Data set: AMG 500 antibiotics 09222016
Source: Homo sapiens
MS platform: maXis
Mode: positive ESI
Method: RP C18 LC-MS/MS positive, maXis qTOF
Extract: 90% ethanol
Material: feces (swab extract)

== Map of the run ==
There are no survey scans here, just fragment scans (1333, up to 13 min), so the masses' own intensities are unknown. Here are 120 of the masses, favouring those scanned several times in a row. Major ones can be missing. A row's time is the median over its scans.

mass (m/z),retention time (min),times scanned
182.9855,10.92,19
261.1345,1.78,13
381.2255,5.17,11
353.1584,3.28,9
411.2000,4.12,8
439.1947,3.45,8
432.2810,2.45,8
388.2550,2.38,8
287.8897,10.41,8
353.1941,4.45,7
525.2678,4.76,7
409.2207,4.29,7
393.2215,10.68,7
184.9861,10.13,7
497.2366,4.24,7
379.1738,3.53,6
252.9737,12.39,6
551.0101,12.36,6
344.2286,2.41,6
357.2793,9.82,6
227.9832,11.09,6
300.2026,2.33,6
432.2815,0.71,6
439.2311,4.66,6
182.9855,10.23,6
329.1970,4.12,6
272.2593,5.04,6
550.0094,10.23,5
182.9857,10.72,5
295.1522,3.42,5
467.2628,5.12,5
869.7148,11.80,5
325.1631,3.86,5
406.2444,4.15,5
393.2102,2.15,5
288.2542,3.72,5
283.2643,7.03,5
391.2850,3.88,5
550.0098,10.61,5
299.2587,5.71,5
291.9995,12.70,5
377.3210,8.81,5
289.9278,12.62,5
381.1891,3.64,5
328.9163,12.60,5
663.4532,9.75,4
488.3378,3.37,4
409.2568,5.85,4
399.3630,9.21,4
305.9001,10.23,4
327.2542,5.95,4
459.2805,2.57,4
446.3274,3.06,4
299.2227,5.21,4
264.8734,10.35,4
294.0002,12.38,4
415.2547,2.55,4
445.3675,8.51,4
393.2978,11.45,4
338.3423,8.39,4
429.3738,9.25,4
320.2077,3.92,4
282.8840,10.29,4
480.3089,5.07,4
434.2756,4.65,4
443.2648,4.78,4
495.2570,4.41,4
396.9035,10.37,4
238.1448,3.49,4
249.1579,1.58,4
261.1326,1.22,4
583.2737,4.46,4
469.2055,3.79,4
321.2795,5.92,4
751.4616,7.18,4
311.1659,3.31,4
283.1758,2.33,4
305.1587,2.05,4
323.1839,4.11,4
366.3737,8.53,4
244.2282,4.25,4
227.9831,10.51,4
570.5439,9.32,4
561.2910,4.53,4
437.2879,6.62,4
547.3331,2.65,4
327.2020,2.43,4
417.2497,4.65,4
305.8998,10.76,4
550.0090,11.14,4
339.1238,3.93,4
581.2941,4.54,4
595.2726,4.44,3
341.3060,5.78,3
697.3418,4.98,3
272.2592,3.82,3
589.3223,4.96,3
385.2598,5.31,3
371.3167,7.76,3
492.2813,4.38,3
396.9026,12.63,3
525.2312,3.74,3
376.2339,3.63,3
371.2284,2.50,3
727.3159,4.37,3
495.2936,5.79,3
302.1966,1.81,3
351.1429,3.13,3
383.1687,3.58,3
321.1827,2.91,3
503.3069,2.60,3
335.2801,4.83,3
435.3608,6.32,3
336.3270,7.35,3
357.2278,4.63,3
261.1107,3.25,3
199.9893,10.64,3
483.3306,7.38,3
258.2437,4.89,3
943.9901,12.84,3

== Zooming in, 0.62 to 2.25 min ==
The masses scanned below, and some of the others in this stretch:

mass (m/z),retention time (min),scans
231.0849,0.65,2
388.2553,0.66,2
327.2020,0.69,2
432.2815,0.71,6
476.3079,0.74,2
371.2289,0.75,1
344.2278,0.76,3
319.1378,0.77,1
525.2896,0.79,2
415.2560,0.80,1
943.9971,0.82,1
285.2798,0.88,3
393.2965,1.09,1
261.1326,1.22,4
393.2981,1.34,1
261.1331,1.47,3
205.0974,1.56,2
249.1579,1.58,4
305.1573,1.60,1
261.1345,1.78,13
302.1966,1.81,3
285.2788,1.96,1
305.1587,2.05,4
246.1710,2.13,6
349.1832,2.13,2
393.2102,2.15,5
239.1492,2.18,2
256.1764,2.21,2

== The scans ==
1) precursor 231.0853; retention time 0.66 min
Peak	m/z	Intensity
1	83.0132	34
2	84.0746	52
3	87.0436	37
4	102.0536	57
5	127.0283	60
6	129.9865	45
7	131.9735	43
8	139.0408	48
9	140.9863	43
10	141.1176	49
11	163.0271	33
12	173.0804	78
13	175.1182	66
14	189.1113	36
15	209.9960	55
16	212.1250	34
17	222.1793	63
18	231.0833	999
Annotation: Small ions: 87.0436 C4H7O2+, 83.0132 C4H3O2+.

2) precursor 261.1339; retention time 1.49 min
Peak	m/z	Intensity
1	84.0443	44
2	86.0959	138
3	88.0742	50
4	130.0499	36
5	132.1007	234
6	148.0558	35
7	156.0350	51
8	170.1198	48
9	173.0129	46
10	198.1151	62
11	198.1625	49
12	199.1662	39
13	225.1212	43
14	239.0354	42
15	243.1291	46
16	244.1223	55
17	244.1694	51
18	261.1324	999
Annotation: Small ions: 86.0959 C5H12N+, 84.0443 C4H6NO+. Possible markers: 86.0959 (leucine or isoleucine immonium), 84.0443 (glutamate or glutamine fragment).

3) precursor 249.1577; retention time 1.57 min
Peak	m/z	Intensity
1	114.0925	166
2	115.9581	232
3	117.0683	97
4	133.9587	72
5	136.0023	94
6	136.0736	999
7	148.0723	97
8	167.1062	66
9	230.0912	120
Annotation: Best ion formula, uncertain: C12H22N2NaO2+.
Annotated peaks:
  136.0736 C6H11NNaO+
  167.1062 C10H15O2+

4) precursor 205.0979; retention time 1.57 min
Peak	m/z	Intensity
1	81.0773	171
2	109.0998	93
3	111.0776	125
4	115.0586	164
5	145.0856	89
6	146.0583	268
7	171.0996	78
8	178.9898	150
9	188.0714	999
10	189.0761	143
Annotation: The ion is C11H13N2O2+. This scan alone may not settle the call.

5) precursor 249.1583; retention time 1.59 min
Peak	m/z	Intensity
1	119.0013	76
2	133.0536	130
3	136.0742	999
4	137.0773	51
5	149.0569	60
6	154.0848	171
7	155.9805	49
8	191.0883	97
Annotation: Best ion formula, uncertain: C12H22N2NaO2+.
Annotated peaks:
  136.0742 C6H11NNaO+
  149.0569 C7H10NaO2+
  154.0848 C6H13NNaO2+

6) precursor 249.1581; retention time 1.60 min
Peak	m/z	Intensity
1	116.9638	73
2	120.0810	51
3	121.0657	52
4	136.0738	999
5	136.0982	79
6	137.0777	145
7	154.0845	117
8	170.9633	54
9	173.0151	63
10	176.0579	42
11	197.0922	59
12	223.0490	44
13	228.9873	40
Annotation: The ion is C12H22N2NaO2+. This scan alone may not settle the call.
Annotated peaks:
  120.0810 C8H10N+
  121.0657 C8H9O+
  136.0738 C6H11NNaO+
  154.0845 C6H13NNaO2+

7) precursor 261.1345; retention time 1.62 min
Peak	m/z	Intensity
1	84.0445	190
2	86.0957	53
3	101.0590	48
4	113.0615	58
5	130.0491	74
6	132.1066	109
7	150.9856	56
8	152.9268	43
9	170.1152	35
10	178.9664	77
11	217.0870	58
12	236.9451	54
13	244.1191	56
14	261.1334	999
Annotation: Small ions: 86.0957 C5H12N+, 84.0445 C4H6NO+. Possible markers: 86.0957 (leucine or isoleucine immonium), 84.0445 (glutamate or glutamine fragment).

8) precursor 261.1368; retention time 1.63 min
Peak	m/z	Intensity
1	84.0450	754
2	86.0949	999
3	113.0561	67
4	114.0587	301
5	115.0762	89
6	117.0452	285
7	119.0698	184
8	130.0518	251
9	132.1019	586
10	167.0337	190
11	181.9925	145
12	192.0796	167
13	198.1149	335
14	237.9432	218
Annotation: Small ions: 132.1019 C6H14NO2+, 117.0452 C7H5N2+, 115.0762 C6H11O2+, 84.0450 C4H6NO+. Possible markers: 84.0450 (glutamate or glutamine fragment).

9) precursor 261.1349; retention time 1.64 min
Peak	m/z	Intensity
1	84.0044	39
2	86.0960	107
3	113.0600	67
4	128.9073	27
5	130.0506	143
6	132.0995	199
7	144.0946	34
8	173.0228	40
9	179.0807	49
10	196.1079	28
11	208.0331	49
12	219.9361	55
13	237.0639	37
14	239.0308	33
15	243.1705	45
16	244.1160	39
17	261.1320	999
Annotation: Small ions: 113.0600 C6H9O2+, 86.0960 C5H12N+. Possible markers: 86.0960 (leucine or isoleucine immonium).

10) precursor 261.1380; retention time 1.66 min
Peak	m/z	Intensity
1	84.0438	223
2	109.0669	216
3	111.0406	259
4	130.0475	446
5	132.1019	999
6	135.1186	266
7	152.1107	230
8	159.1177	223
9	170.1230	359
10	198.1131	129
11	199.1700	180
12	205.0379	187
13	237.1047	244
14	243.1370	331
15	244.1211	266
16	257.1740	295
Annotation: Small ions: 159.1177 C12H15+, 132.1019 C6H14NO2+, 84.0438 C4H6NO+. Possible markers: 84.0438 (glutamate or glutamine fragment).

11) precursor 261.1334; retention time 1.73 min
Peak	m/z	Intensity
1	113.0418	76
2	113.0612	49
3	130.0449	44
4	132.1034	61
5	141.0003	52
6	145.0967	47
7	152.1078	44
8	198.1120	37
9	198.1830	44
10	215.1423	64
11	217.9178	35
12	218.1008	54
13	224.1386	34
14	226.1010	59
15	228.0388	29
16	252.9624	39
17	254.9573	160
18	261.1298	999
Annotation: Small ions: 152.1078 C9H14NO+, 145.0967 C6H13N2O2+.

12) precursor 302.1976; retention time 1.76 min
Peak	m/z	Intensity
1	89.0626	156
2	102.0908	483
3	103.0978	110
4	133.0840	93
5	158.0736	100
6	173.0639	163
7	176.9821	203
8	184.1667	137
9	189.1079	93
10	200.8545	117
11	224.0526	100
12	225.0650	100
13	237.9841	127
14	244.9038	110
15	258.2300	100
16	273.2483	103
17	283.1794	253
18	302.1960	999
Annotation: Best ion formula, uncertain: C15H28NO5+. This scan alone may not settle the call.

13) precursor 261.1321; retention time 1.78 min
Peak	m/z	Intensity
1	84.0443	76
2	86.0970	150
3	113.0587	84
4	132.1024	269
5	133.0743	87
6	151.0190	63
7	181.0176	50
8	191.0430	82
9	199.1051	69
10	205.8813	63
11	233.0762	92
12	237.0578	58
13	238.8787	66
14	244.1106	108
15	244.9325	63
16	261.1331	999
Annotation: Small ions: 132.1024 C6H14NO2+, 86.0970 C5H12N+, 84.0443 C4H6NO+. Possible markers: 86.0970 (leucine or isoleucine immonium), 84.0443 (glutamate or glutamine fragment).

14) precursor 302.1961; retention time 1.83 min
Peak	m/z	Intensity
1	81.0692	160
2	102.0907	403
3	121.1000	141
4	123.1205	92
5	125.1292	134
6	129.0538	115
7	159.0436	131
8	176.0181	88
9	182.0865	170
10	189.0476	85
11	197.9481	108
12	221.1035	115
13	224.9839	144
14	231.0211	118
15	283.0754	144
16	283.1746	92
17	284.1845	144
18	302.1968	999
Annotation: Best ion formula, uncertain: C15H28NO5+.

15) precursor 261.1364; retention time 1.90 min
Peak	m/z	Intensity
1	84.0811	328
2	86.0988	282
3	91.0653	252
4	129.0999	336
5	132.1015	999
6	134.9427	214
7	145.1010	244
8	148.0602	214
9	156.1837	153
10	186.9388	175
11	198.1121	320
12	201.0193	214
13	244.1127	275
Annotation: Small ions: 145.1010 C11H13+, 84.0811 C5H10N+. Possible markers: 84.0811 (lysine or pipecolate immonium).

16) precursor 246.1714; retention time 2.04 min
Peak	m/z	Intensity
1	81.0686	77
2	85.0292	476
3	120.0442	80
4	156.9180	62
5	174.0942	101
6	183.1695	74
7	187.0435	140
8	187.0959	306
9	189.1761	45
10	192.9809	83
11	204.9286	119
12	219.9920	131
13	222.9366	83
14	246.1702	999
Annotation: Best ion formula, uncertain: C12H24NO4+.

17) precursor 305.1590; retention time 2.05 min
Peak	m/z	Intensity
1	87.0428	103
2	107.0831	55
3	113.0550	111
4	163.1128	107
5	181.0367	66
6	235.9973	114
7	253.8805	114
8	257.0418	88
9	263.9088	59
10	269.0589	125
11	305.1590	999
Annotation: Best ion formula, uncertain: C12H26NaO7+. This ion alone may not settle the call.

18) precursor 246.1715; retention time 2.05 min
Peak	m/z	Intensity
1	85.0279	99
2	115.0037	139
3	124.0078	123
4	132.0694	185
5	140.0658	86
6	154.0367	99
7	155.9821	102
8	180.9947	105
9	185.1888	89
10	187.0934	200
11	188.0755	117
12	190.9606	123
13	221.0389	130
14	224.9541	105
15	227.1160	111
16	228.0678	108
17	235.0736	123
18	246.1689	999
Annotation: Best ion formula, uncertain: C12H24NO4+. This scan alone may not settle the call. Some main peaks are unassigned, so the spectrum may be mixed.

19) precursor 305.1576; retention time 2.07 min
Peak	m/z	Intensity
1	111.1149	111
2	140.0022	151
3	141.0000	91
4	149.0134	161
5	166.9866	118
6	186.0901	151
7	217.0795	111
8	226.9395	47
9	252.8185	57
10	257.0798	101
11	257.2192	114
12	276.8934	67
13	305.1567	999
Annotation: The ion is C12H26NaO7+. This ion alone may not settle the call.

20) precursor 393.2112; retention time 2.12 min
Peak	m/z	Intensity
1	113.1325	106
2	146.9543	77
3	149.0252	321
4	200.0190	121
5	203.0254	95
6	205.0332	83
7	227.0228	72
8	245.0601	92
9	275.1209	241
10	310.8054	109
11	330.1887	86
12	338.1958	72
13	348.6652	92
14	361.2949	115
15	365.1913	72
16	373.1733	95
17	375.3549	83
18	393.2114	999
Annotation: Best ion formula, uncertain: C16H34NaO9+. This ion alone may not settle the call.

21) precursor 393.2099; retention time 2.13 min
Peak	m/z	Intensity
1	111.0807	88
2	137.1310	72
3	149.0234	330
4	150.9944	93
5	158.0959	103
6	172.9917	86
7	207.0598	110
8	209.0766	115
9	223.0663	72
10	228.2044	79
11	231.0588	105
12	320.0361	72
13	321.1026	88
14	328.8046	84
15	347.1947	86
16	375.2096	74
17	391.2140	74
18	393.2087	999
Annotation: Best ion formula, uncertain: C16H34NaO9+. This ion alone may not settle the call.

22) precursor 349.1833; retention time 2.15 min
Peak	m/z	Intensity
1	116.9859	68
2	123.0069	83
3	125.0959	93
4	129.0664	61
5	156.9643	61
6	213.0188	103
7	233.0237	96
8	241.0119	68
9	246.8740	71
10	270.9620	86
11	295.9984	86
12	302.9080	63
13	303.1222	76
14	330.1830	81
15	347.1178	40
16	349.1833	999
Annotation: Best ion formula, uncertain: C14H30NaO8+. This ion alone may not settle the call.

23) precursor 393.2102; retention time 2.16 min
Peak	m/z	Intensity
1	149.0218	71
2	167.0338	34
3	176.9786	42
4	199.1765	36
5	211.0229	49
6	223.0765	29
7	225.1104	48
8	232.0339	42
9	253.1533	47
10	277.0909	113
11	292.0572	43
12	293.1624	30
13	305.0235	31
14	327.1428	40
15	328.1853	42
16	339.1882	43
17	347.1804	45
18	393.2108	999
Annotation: Best ion formula, uncertain: C16H34NaO9+. This ion alone may not settle the call.

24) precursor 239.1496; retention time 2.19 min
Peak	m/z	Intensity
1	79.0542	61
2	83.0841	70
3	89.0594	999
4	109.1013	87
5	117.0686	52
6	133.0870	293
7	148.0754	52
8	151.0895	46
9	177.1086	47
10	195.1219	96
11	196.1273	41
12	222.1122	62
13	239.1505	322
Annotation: Likely pentaethylene glycol, OCCOCCOCCOCCOCCO (C10H22O6, [M+H]+). Likely class: Organooxygen compounds. This scan alone may not settle the call.
Annotated peaks:
  79.0542 C6H7+
  89.0594 C4H9O2+ from *CCOCCO
  109.1013 C8H13+
  133.0870 C6H13O3+ from *CCOCCOCCO
  195.1219 C8H19O5+
  239.1505 C10H23O6+ precursor
Ranked candidates for C10H22O6 [M+H]+:
  pentaethylene glycol, OCCOCCOCCOCCOCCO: 0.86
  something else: 0.14

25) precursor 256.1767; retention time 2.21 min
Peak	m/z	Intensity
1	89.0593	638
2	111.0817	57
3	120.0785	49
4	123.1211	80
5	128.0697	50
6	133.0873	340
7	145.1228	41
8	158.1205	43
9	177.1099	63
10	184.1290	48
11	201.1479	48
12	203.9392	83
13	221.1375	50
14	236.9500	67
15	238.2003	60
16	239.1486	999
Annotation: Elutes with scan 24, and the two masses fit one molecule, C10H22O6, as [M+H]+ there and [M+NH4]+ here. The ion is then C10H26NO6+.
Annotated peaks:
  89.0593 C4H9O2+
  145.1228 C8H17O2+
  221.1375 C10H21O5+
  239.1486 C10H23O6+

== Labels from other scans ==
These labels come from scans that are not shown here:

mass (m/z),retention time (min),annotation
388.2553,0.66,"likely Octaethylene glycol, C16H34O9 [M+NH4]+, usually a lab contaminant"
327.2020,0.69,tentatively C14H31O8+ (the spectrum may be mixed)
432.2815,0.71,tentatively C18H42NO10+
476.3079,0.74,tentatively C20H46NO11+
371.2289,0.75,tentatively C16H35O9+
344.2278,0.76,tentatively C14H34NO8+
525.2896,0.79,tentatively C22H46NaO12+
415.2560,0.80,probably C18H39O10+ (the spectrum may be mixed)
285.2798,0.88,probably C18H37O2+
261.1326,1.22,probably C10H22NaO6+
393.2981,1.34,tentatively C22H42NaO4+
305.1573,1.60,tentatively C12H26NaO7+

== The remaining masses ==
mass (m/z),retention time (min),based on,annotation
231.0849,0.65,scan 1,unassigned
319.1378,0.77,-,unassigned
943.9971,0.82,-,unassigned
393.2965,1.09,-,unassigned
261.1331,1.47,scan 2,unassigned
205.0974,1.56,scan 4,probably C11H13N2O2+
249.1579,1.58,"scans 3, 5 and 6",tentatively C12H22N2NaO2+
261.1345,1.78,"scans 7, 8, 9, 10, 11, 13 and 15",unassigned
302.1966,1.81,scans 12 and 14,tentatively C15H28NO5+
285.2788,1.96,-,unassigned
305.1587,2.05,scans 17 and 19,tentatively C12H26NaO7+
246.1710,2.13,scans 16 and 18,tentatively C12H24NO4+
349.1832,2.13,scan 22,tentatively C14H30NaO8+
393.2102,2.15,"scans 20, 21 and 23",tentatively C16H34NaO9+
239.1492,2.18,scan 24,"likely pentaethylene glycol, C10H22O6 [M+H]+, usually a lab contaminant"
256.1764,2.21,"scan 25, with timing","probably [M+NH4]+ of the molecule that gives 239.1492 (likely pentaethylene glycol), usually a lab contaminant"

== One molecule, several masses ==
- At 2.18 min, 2 masses probably come from one molecule, likely pentaethylene glycol (C10H22O6), usually a lab contaminant: 239.1492 [M+H]+ and 256.1764 [M+NH4]+.